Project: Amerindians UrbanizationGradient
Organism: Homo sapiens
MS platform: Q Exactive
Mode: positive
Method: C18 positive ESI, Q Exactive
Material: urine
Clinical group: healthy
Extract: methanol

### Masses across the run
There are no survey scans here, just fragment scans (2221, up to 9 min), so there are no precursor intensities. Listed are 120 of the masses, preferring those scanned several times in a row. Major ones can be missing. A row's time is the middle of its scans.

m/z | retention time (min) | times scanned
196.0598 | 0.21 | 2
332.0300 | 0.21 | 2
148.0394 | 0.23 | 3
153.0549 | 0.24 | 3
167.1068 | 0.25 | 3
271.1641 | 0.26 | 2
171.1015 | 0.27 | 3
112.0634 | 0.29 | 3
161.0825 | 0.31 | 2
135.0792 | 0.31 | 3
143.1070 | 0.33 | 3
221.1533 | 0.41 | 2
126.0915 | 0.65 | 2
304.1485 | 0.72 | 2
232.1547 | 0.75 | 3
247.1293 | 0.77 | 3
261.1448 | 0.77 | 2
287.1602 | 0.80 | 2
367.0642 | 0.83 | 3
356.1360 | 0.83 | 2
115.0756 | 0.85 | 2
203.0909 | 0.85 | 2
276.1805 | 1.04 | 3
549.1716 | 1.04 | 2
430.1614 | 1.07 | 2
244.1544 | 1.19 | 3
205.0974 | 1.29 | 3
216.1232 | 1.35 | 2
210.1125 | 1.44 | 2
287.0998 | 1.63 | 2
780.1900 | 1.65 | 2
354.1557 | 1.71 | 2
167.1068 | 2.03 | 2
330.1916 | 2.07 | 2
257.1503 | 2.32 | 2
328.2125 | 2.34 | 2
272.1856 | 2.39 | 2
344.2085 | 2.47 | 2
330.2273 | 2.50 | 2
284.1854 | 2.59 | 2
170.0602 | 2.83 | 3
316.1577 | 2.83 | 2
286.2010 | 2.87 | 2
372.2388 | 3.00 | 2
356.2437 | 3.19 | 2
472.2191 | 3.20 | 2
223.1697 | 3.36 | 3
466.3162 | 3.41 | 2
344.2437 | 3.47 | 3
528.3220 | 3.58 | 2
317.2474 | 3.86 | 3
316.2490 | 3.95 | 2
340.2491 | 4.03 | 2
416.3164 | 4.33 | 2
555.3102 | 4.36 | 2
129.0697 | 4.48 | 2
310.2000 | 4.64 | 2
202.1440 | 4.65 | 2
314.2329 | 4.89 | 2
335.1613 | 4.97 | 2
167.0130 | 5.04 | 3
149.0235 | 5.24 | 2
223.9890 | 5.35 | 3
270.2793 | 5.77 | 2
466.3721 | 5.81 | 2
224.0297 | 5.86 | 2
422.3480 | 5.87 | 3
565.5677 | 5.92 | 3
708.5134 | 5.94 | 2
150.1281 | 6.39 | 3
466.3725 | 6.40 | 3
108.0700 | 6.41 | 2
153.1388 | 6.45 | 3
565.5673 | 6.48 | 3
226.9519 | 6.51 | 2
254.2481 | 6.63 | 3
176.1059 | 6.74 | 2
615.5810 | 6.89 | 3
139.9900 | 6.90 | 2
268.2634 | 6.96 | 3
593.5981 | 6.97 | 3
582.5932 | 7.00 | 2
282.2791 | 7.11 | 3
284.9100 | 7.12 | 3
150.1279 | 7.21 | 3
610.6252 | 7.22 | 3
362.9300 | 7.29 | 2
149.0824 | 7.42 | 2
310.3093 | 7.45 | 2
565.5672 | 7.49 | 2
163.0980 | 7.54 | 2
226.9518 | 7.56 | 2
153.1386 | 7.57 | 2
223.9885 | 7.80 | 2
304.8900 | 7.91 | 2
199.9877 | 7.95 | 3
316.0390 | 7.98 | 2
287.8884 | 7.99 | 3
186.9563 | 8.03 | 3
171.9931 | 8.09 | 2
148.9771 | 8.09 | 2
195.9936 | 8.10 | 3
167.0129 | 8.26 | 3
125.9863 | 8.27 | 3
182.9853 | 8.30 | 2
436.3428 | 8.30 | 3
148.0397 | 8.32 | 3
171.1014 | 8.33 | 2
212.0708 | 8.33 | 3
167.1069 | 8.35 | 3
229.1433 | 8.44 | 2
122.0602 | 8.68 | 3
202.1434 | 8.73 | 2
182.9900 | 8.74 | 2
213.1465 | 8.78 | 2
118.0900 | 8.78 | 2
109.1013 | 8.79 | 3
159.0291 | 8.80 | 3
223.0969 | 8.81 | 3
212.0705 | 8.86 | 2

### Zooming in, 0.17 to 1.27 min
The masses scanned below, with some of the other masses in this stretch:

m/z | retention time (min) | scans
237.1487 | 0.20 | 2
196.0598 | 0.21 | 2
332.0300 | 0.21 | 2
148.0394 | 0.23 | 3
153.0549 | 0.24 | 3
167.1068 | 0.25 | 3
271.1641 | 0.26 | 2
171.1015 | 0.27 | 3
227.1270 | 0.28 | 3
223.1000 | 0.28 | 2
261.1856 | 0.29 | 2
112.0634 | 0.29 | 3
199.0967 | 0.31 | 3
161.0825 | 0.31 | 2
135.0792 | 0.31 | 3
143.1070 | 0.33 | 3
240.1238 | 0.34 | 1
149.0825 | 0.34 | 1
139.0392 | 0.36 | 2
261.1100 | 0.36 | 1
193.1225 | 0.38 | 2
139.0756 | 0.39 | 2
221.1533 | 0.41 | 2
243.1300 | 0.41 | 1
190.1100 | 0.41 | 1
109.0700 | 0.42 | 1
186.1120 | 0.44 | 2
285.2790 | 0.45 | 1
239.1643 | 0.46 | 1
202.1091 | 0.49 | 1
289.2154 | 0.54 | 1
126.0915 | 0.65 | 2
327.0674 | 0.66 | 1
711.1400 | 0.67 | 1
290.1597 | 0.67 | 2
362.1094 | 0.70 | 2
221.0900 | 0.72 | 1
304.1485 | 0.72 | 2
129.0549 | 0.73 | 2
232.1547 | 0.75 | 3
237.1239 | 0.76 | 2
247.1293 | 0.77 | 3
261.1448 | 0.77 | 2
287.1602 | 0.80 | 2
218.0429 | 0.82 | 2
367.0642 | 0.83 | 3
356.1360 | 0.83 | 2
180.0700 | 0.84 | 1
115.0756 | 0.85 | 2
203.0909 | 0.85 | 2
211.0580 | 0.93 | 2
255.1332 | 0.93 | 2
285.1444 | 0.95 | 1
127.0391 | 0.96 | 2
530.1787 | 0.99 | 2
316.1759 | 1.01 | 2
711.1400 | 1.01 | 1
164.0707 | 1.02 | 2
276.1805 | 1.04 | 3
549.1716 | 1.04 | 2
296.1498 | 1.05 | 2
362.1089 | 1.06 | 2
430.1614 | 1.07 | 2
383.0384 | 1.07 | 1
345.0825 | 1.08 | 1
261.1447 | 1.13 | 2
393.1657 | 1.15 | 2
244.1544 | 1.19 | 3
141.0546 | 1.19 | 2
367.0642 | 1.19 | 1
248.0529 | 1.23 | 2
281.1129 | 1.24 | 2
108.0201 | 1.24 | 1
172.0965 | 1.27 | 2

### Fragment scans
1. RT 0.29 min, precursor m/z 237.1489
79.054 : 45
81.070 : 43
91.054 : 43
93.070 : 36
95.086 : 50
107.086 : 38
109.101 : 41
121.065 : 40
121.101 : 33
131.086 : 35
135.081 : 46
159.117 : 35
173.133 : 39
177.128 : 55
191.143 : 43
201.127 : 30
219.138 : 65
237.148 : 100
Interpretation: Precursor loses H2O to 219.138, CH2O2 to 191.143, C2H4O2 to 177.128, CH2O2 + H2O to 173.133. Small ions: 173.133 C13H17+, 159.117 C12H15+, 135.081 C9H11O+, 131.086 C10H11+, 121.101 C9H13+, 121.065 C8H9O+, 109.101 C8H13+, 107.086 C8H11+, 95.086 C7H11+, 93.070 C7H9+, 91.054 C7H7+, 81.070 C6H9+, 79.054 C6H7+. Formula: undetermined. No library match.

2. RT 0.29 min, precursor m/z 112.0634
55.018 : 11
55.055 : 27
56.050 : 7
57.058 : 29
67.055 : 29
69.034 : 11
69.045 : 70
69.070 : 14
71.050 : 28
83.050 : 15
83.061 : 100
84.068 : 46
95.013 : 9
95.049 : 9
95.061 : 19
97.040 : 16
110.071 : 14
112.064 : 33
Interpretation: Precursor loses CO to 84.068. Small ions: 97.040 C4H5N2O+, 95.061 C5H7N2+, 83.061 C4H7N2+, 83.050 C5H7O+, 71.050 C4H7O+, 69.045 C3H5N2+, 69.034 C4H5O+, 67.055 C5H7+, 56.050 C3H6N+, 55.055 C4H7+, 55.018 C3H3O+. Formula: undetermined. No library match.

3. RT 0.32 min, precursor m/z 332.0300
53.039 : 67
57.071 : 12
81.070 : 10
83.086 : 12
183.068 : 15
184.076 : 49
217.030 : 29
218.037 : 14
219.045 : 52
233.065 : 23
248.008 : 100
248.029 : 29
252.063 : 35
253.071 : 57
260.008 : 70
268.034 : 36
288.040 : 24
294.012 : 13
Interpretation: Precursor loses CO2 to 288.040. Small ions: 83.086 C6H11+, 81.070 C6H9+, 57.071 C4H9+, 53.039 C4H5+. Formula: undetermined. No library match.

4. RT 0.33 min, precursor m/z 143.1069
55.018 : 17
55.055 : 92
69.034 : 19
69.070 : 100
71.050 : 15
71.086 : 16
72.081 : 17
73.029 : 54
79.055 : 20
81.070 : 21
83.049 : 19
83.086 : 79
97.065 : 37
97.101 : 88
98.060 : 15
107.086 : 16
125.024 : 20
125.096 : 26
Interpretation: Likely formula C8H14O2 ([M+H]+, ion C8H15O2+). (p = 0.80).
Fragment ions: 55.018 C3H3O+ loss of C5H12O | 55.055 C4H7+ loss of C4H8O2 | 69.034 C4H5O+ loss of C4H10O | 69.070 C5H9+ loss of C3H6O2 | 71.050 C4H7O+ loss of C4H8O | 71.086 C5H11+ loss of C3H4O2 | 73.029 C3H5O2+ loss of C5H10 | 79.055 C6H7+ | 81.070 C6H9+ loss of C2H6O2 | 83.049 C5H7O+ loss of C3H8O | 83.086 C6H11+ loss of C2H4O2 | 97.065 C6H9O+ loss of C2H6O | 97.101 C7H13+ loss of CH2O2 | 107.086 C8H11+ loss of 2 H2O | 125.096 C8H13O+ loss of H2O
Structure candidates for C8H14O2 [M+H]+, most likely first: 0.10 CCCC1CCCC(=O)O1 | 0.90 not listed

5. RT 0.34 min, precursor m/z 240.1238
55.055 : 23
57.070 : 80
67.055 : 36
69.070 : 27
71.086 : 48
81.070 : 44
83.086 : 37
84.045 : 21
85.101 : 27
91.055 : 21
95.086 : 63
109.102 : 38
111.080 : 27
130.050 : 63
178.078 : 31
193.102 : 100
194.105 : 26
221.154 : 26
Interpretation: Precursor loses C5H7NO3 to 111.080. Small ions: 130.050 C5H8NO3+, 109.102 C8H13+, 95.086 C7H11+, 91.055 C7H7+, 85.101 C6H13+, 84.045 C4H6NO+, 83.086 C6H11+, 81.070 C6H9+, 71.086 C5H11+, 69.070 C5H9+, 67.055 C5H7+, 57.070 C4H9+, 55.055 C4H7+. Formula: undetermined. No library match.

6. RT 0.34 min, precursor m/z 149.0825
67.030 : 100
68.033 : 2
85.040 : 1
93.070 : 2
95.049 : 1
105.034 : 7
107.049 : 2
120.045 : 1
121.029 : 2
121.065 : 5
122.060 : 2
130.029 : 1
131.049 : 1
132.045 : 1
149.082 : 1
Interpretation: Small ions: 67.030 C3H3N2+. Formula candidates: C7H9N4+ 0.42. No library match.

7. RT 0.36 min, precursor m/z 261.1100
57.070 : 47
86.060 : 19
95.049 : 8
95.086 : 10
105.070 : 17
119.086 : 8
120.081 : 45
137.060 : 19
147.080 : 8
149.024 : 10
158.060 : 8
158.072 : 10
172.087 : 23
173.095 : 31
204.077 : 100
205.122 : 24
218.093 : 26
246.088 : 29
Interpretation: Small ions: 172.087 C10H10N3+, 120.081 C8H10N+, 119.086 C9H11+, 105.070 C8H9+, 95.086 C7H11+, 95.049 C6H7O+, 86.060 C4H8NO+, 57.070 C4H9+. Formula candidates: C11H13N6O2+ 0.12. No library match.

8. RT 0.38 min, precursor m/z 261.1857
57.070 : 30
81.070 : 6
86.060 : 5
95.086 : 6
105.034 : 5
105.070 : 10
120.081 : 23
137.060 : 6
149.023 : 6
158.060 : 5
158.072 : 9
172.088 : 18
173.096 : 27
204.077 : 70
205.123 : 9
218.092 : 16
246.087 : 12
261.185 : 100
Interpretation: Precursor loses C4H8 to 205.123. Small ions: 105.070 C8H9+, 95.086 C7H11+, 81.070 C6H9+, 57.070 C4H9+. Formula: undetermined. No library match.

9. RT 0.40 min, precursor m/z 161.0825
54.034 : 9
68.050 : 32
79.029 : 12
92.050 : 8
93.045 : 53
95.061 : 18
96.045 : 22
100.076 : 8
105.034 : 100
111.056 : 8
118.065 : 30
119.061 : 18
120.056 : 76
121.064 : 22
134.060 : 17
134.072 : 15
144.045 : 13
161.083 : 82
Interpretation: Ion formula probably C8H9N4+. (p = 0.78).
Fragment ions: 54.034 C3H4N+ | 68.050 C4H6N+ loss of C4H3N3 | 79.029 C4H3N2+ loss of C4H6N2 | 92.050 C6H6N+ loss of C2H3N3 | 93.045 C5H5N2+ loss of C3H4N2 | 95.061 C5H7N2+ loss of C3H2N2 | 119.061 C7H7N2+ loss of CH2N2 | 120.056 C6H6N3+ loss of C2H3N | 121.064 C6H7N3+• | 134.072 C7H8N3+ loss of HCN | 161.083 precursor

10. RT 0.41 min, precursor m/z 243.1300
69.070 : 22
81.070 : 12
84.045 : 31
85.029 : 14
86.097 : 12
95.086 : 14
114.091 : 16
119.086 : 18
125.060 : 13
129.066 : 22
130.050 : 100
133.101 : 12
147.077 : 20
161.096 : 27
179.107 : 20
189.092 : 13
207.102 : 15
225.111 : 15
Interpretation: Small ions: 114.091 C6H12NO+, 86.097 C5H12N+, 69.070 C5H9+. Formula: undetermined. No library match.

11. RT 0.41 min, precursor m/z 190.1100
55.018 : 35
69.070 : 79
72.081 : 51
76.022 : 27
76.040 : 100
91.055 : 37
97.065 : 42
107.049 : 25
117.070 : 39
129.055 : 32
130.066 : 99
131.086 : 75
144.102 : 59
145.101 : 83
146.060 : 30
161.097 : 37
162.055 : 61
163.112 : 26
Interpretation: Small ions: 145.101 C11H13+, 131.086 C10H11+, 130.066 C9H8N+, 117.070 C9H9+, 72.081 C4H10N+, 69.070 C5H9+. Formula: undetermined. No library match.

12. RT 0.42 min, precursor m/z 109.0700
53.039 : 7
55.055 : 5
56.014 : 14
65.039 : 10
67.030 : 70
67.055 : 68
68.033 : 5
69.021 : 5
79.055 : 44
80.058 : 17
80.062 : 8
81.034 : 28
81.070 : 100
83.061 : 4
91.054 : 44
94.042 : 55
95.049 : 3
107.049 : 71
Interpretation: Formula: undetermined. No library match.

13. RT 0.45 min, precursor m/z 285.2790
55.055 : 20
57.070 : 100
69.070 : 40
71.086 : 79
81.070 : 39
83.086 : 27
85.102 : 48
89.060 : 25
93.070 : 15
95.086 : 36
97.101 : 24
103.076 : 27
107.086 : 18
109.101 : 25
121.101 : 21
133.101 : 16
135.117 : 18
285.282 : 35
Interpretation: Likely stearic acid, CCCCCCCCCCCCCCCCCC(=O)O or a close isomer (C18H36O2, [M+H]+). (p = 0.81). Class: Fatty Acyls.
Fragment ions: 55.055 C4H7+ | 57.070 C4H9+ | 69.070 C5H9+ | 71.086 C5H11+ | 81.070 C6H9+ | 83.086 C6H11+ | 85.102 C6H13+ | 93.070 C7H9+ | 95.086 C7H11+ | 97.101 C7H13+ | 103.076 C5H11O2+ | 107.086 C8H11+ | 109.101 C8H13+ | 121.101 C9H13+ | 135.117 C10H15+ | 285.282 precursor
Structure candidates for C18H36O2 [M+H]+, most likely first: 0.28 stearic acid, CCCCCCCCCCCCCCCCCC(=O)O | 0.06 ethyl hexadecanoate, CCCCCCCCCCCCCCCC(=O)OCC | 0.66 not listed

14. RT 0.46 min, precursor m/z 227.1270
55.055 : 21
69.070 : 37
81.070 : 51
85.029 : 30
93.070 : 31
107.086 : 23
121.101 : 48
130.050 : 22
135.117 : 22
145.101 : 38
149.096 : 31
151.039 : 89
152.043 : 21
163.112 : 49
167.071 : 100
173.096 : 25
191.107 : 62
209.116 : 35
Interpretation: Precursor loses H2O to 209.116, 2 H2O to 191.107, CH2O2 + H2O to 163.112, C6H10O4 to 81.070. Small ions: 163.112 C11H15O+, 149.096 C10H13O+, 135.117 C10H15+, 121.101 C9H13+, 107.086 C8H11+, 93.070 C7H9+, 85.029 C4H5O2+, 81.070 C6H9+, 69.070 C5H9+, 55.055 C4H7+. Formula: undetermined. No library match.

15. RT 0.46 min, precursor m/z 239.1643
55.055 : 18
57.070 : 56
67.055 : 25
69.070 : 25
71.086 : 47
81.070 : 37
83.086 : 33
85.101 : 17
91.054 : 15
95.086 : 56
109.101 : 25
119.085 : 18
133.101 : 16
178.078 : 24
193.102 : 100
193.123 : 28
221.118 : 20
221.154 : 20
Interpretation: Ion formula C14H23O3+; adduct and structure open. (p = 0.99).
Fragment ions: 55.055 C4H7+ | 57.070 C4H9+ | 67.055 C5H7+ | 69.070 C5H9+ | 71.086 C5H11+ | 81.070 C6H9+ | 83.086 C6H11+ | 85.101 C6H13+ | 91.054 C7H7+ | 95.086 C7H11+ | 109.101 C8H13+ | 119.085 C9H11+ | 133.101 C10H13+ | 193.123 C12H17O2+ loss of C2H6O | 221.154 C14H21O2+ loss of H2O

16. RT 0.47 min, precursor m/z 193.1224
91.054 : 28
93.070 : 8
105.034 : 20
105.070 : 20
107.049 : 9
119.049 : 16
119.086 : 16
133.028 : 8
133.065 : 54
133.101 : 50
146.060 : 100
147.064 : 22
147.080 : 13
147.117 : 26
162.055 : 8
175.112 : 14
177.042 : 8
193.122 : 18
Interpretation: Ion formula C12H17O2+; adduct and structure open. (p = 1.00).
Fragment ions: 91.054 C7H7+ | 93.070 C7H9+ | 105.034 C7H5O+ loss of C5H12O | 105.070 C8H9+ loss of C4H8O2 | 107.049 C7H7O+ loss of C5H10O | 119.049 C8H7O+ loss of C4H10O | 119.086 C9H11+ loss of C3H6O2 | 133.065 C9H9O+ loss of C3H8O | 133.101 C10H13+ loss of C2H4O2 | 147.080 C10H11O+ loss of C2H6O | 147.117 C11H15+ loss of CH2O2 | 175.112 C12H15O+ loss of H2O | 193.122 precursor
Structure candidates, most likely first: 0.27 Jasmonic acid, CCC=CCC1C(=O)CCC1CC(=O)O as [M+H-H2O]+ | 0.08 CC1(C)C2CC=C(C=CC(=O)O)C1C2 as [M+H]+ | 0.65 not listed

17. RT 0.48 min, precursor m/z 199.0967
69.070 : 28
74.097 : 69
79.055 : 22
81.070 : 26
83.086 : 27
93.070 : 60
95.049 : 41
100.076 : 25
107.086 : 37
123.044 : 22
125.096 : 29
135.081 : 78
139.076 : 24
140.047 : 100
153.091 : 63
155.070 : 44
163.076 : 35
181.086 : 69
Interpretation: Likely formula C10H14O4 ([M+H]+, ion C10H15O4+). (p = 0.80).
Fragment ions: 69.070 C5H9+ | 79.055 C6H7+ | 81.070 C6H9+ | 83.086 C6H11+ | 93.070 C7H9+ | 95.049 C6H7O+ | 107.086 C8H11+ loss of C2H4O4 | 123.044 C7H7O2+ loss of C3H8O2 | 125.096 C8H13O+ loss of C2H2O3 | 135.081 C9H11O+ loss of CH2O2 + H2O | 139.076 C8H11O2+ loss of C2H4O2 | 140.047 C7H8O3+• | 153.091 C9H13O2+ loss of CH2O2 | 155.070 C8H11O3+ loss of C2H4O | 163.076 C10H11O2+ loss of 2 H2O | 181.086 C10H13O3+ loss of H2O

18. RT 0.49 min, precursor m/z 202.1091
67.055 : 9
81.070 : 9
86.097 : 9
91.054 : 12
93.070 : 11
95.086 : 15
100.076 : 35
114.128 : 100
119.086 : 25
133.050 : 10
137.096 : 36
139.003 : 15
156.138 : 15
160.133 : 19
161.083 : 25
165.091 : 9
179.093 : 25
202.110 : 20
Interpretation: Ion formula C10H12N5+; adduct and structure open. This scan alone may not settle the call. Some main peaks are unassigned, so the spectrum may be mixed.

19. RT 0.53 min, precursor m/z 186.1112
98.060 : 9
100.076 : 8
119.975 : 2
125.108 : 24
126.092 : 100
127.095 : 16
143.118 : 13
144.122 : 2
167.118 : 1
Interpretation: Small ions: 126.092 C7H12NO+, 125.108 C7H13N2+, 100.076 C5H10NO+, 98.060 C5H8NO+. Formula: undetermined. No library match.

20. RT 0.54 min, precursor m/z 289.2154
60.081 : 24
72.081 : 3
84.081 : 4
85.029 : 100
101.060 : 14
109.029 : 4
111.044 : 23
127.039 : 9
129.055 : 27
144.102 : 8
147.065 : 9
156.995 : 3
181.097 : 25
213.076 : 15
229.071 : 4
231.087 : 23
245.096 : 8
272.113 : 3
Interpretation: Likely formula C19H28O2 ([M+H]+, ion C19H29O2+). This scan alone may not settle the call. (p = 0.79).
Fragment ions: 85.029 C4H5O2+ | 101.060 C5H9O2+ | 109.029 C6H5O2+ | 111.044 C6H7O2+
Structure candidates for C19H28O2 [M+H]+, most likely first: 0.10 Dehydroepiandrosterone, CC12CCC3C(CC=C4CC(O)CCC43C)C1CCC2=O | 0.06 CC12CCC3C(CCC4=CCC(O)CC43C)C1CCC2=O | 0.84 not listed

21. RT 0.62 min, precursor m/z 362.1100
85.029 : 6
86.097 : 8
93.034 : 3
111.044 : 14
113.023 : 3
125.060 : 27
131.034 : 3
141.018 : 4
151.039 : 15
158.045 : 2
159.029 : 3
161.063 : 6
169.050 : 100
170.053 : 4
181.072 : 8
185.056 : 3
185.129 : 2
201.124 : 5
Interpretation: Likely formula C14H16O10 ([M+NH4]+, ion C14H20NO10+). (p = 0.96).
Fragment ions: 85.029 C4H5O2+ | 111.044 C6H7O2+ | 125.060 C7H9O2+ | 151.039 C8H7O3+ | 169.050 C8H9O4+
Structure candidates for C14H16O10 [M+NH4]+, most likely first: 0.08 Vanillic acid 4-O-glucuronide, COc1cc(C(=O)O)ccc1OC1OC(C(=O)O)C(O)C(O)C1O | 0.08 Vanillic acid glucuronide, COc1cc(C(=O)OC2OC(C(=O)O)C(O)C(O)C2O)ccc1O | 0.03 Isovanillic acid glucuronide, COc1ccc(C(=O)OC2OC(C(=O)O)C(O)C(O)C2O)cc1O | 0.81 not listed

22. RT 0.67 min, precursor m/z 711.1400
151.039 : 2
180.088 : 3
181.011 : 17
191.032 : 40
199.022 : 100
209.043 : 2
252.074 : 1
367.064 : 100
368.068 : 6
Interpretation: Appears at about the same time as scan 21, and together they fit one molecule, C14H16O10, as [M+NH4]+ there and [2M+Na]+ here. So this ion is probably C28H32NaO20+.
Fragment ions: 181.011 C6H6NaO5+ | 191.032 C8H8NaO4+ | 199.022 C6H8NaO6+ | 367.064 C14H16NaO10+

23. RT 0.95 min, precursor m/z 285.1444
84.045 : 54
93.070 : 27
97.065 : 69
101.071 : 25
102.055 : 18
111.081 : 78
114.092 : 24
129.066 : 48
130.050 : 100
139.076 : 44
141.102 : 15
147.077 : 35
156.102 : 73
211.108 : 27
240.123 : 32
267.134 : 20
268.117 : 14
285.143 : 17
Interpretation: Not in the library, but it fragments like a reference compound (CCCC=CC(=O)NC(CCC(N)=O)C(=O)O) offset by +42.0106 = +C2H2O. Likely C13H20N2O5, observed as [M+H]+. Treat the relationship as a lead only.
Fragment ions: 84.045 C4H6NO+ | 97.065 C6H9O+ | 101.071 C4H9N2O+ | 102.055 C4H8NO2+ | 111.081 C7H11O+ | 114.092 C6H12NO+ | 129.066 C5H9N2O2+ | 130.050 C5H8NO3+ | 139.076 C8H11O2+ | 147.077 C5H11N2O3+ | 156.102 C8H14NO2+ | 240.123 C12H18NO4+ loss of CH3NO | 267.134 C13H19N2O4+ loss of H2O | 268.117 C13H18NO5+ loss of NH3 | 285.143 precursor

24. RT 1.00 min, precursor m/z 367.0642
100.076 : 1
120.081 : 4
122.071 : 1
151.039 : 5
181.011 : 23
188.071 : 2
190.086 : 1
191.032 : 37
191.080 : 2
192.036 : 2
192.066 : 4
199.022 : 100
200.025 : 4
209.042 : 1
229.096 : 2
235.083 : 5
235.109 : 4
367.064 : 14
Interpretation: Likely formula C14H16O10 ([M+Na]+, ion C14H16NaO10+). (p = 0.93).
Fragment ions: 151.039 C8H7O3+ | 181.011 C6H6NaO5+ | 191.032 C8H8NaO4+ | 199.022 C6H8NaO6+ | 367.064 precursor

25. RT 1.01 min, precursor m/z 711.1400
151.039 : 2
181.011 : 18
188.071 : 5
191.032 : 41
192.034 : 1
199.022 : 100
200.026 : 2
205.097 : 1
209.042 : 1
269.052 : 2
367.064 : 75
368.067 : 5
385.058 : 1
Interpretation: Ion formula probably C28H32NaO20+. (p = 0.79).
Fragment ions: 181.011 C6H6NaO5+ | 191.032 C8H8NaO4+ | 199.022 C6H8NaO6+ | 367.064 C14H16NaO10+

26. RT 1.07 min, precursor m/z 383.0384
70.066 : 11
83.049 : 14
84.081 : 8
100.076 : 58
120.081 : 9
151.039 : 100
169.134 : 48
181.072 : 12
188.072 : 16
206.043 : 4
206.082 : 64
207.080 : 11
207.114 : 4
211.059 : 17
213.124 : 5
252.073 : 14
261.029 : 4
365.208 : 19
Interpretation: Small ions: 169.134 C9H17N2O+, 120.081 C8H10N+, 100.076 C5H10NO+, 84.081 C5H10N+, 83.049 C5H7O+, 70.066 C4H8N+. Formula candidates: C17H17Cl2N2O2S+ 0.50. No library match.

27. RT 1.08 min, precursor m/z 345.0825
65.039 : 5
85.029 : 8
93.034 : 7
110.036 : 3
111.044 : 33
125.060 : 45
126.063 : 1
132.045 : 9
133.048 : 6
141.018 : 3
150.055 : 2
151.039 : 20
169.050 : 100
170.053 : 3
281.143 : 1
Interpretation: Likely formula C14H16O10 ([M+H]+, ion C14H17O10+). (p = 0.96).
Fragment ions: 65.039 C5H5+ | 85.029 C4H5O2+ | 93.034 C6H5O+ | 111.044 C6H7O2+ | 125.060 C7H9O2+ | 151.039 C8H7O3+ | 169.050 C8H9O4+
Structure candidates for C14H16O10 [M+H]+, most likely first: 0.08 Vanillic acid glucuronide, COc1cc(C(=O)OC2OC(C(=O)O)C(O)C(O)C2O)ccc1O | 0.03 Vanillic acid 4-O-glucuronide, COc1cc(C(=O)O)ccc1OC1OC(C(=O)O)C(O)C(O)C1O | 0.89 not listed

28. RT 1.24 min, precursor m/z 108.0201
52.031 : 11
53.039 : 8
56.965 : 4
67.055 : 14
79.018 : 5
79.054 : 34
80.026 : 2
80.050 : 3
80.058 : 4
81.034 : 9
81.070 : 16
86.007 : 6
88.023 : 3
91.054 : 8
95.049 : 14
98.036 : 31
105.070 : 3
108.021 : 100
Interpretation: Small ions: 79.018 C5H3O+, 53.039 C4H5+. Formula: undetermined. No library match.

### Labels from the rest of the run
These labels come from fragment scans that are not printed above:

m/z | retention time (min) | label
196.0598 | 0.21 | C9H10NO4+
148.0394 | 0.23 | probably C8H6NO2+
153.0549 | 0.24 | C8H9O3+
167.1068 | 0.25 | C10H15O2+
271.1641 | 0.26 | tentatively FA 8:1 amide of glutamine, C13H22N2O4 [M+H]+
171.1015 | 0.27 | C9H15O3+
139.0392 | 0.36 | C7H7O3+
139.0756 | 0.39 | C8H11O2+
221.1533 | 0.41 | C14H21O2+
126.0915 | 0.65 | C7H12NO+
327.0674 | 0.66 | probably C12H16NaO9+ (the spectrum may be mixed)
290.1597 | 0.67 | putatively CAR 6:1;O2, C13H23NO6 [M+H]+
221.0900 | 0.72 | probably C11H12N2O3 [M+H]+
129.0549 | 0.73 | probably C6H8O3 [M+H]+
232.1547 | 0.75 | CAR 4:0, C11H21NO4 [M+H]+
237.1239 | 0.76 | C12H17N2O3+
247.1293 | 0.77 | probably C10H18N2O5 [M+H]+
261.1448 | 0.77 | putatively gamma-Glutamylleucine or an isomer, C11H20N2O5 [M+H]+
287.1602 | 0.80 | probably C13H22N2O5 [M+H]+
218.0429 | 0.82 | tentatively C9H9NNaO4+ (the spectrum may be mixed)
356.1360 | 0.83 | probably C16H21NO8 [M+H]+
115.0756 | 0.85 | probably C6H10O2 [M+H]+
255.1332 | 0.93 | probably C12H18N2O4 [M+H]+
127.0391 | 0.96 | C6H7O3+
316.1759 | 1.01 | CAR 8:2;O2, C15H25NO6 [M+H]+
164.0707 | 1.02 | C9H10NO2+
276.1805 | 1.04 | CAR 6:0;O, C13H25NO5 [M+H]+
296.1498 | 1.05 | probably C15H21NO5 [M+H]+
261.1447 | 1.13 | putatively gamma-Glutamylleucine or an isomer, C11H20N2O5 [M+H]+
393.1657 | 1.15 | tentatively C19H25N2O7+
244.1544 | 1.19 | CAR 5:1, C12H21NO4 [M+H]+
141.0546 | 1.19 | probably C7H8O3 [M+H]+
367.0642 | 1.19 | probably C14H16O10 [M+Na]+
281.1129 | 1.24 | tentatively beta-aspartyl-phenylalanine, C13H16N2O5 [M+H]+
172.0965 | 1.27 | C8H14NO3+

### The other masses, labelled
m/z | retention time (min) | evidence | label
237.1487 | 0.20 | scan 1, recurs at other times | unlabelled (perhaps background, or a peak's tail)
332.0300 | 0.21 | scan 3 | unlabelled
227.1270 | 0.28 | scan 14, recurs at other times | unlabelled (perhaps background, or a peak's tail)
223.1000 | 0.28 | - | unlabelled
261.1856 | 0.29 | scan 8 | unlabelled
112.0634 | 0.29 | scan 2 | unlabelled
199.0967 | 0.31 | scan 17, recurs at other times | probably C10H14O4 [M+H]+ (perhaps background, or a peak's tail)
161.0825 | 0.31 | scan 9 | tentatively C8H9N4+
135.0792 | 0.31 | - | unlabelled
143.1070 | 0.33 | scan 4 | probably C8H14O2 [M+H]+
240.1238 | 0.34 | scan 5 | unlabelled
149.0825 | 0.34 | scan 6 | unlabelled
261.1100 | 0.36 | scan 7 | unlabelled
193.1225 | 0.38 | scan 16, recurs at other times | C12H17O2+ (perhaps background, or a peak's tail)
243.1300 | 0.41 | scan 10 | unlabelled
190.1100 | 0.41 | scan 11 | unlabelled
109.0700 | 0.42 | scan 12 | unlabelled
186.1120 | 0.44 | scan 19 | unlabelled
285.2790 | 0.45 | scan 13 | likely stearic acid or an isomer, C18H36O2 [M+H]+
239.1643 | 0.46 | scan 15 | C14H23O3+
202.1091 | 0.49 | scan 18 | probably C10H12N5+ (the spectrum may be mixed)
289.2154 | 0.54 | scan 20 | probably C19H28O2 [M+H]+
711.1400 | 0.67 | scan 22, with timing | probably [2M+Na]+ of the molecule that gives 362.1094 (C14H16O10)
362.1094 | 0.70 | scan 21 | probably C14H16O10 [M+NH4]+
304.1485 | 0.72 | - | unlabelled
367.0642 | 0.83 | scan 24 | probably C14H16O10 [M+Na]+
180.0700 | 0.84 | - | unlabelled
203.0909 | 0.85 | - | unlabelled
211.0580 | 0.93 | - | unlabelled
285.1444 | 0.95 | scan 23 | probably C13H20N2O5 [M+H]+
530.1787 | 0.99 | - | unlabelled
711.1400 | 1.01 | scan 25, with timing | probably [2M+Na]+ of the molecule that gives 345.0825 (C14H16O10)
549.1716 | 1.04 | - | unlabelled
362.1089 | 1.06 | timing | probably [M+NH4]+ of the molecule that gives 345.0825 (C14H16O10)
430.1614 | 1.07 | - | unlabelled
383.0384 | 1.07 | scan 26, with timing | probably [M+K]+ of the molecule that gives 345.0825 (C14H16O10)
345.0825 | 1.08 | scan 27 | probably C14H16O10 [M+H]+
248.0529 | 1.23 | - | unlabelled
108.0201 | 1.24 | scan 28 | unlabelled

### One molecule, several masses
- At 0.70 min, 2 masses probably come from one molecule, C14H16O10: 362.1094 [M+NH4]+ and 711.1400 [2M+Na]+.
- At 1.08 min, 4 masses probably come from one molecule, C14H16O10: 345.0825 [M+H]+, 362.1089 [M+NH4]+, 383.0384 [M+K]+ and 711.1400 [2M+Na]+.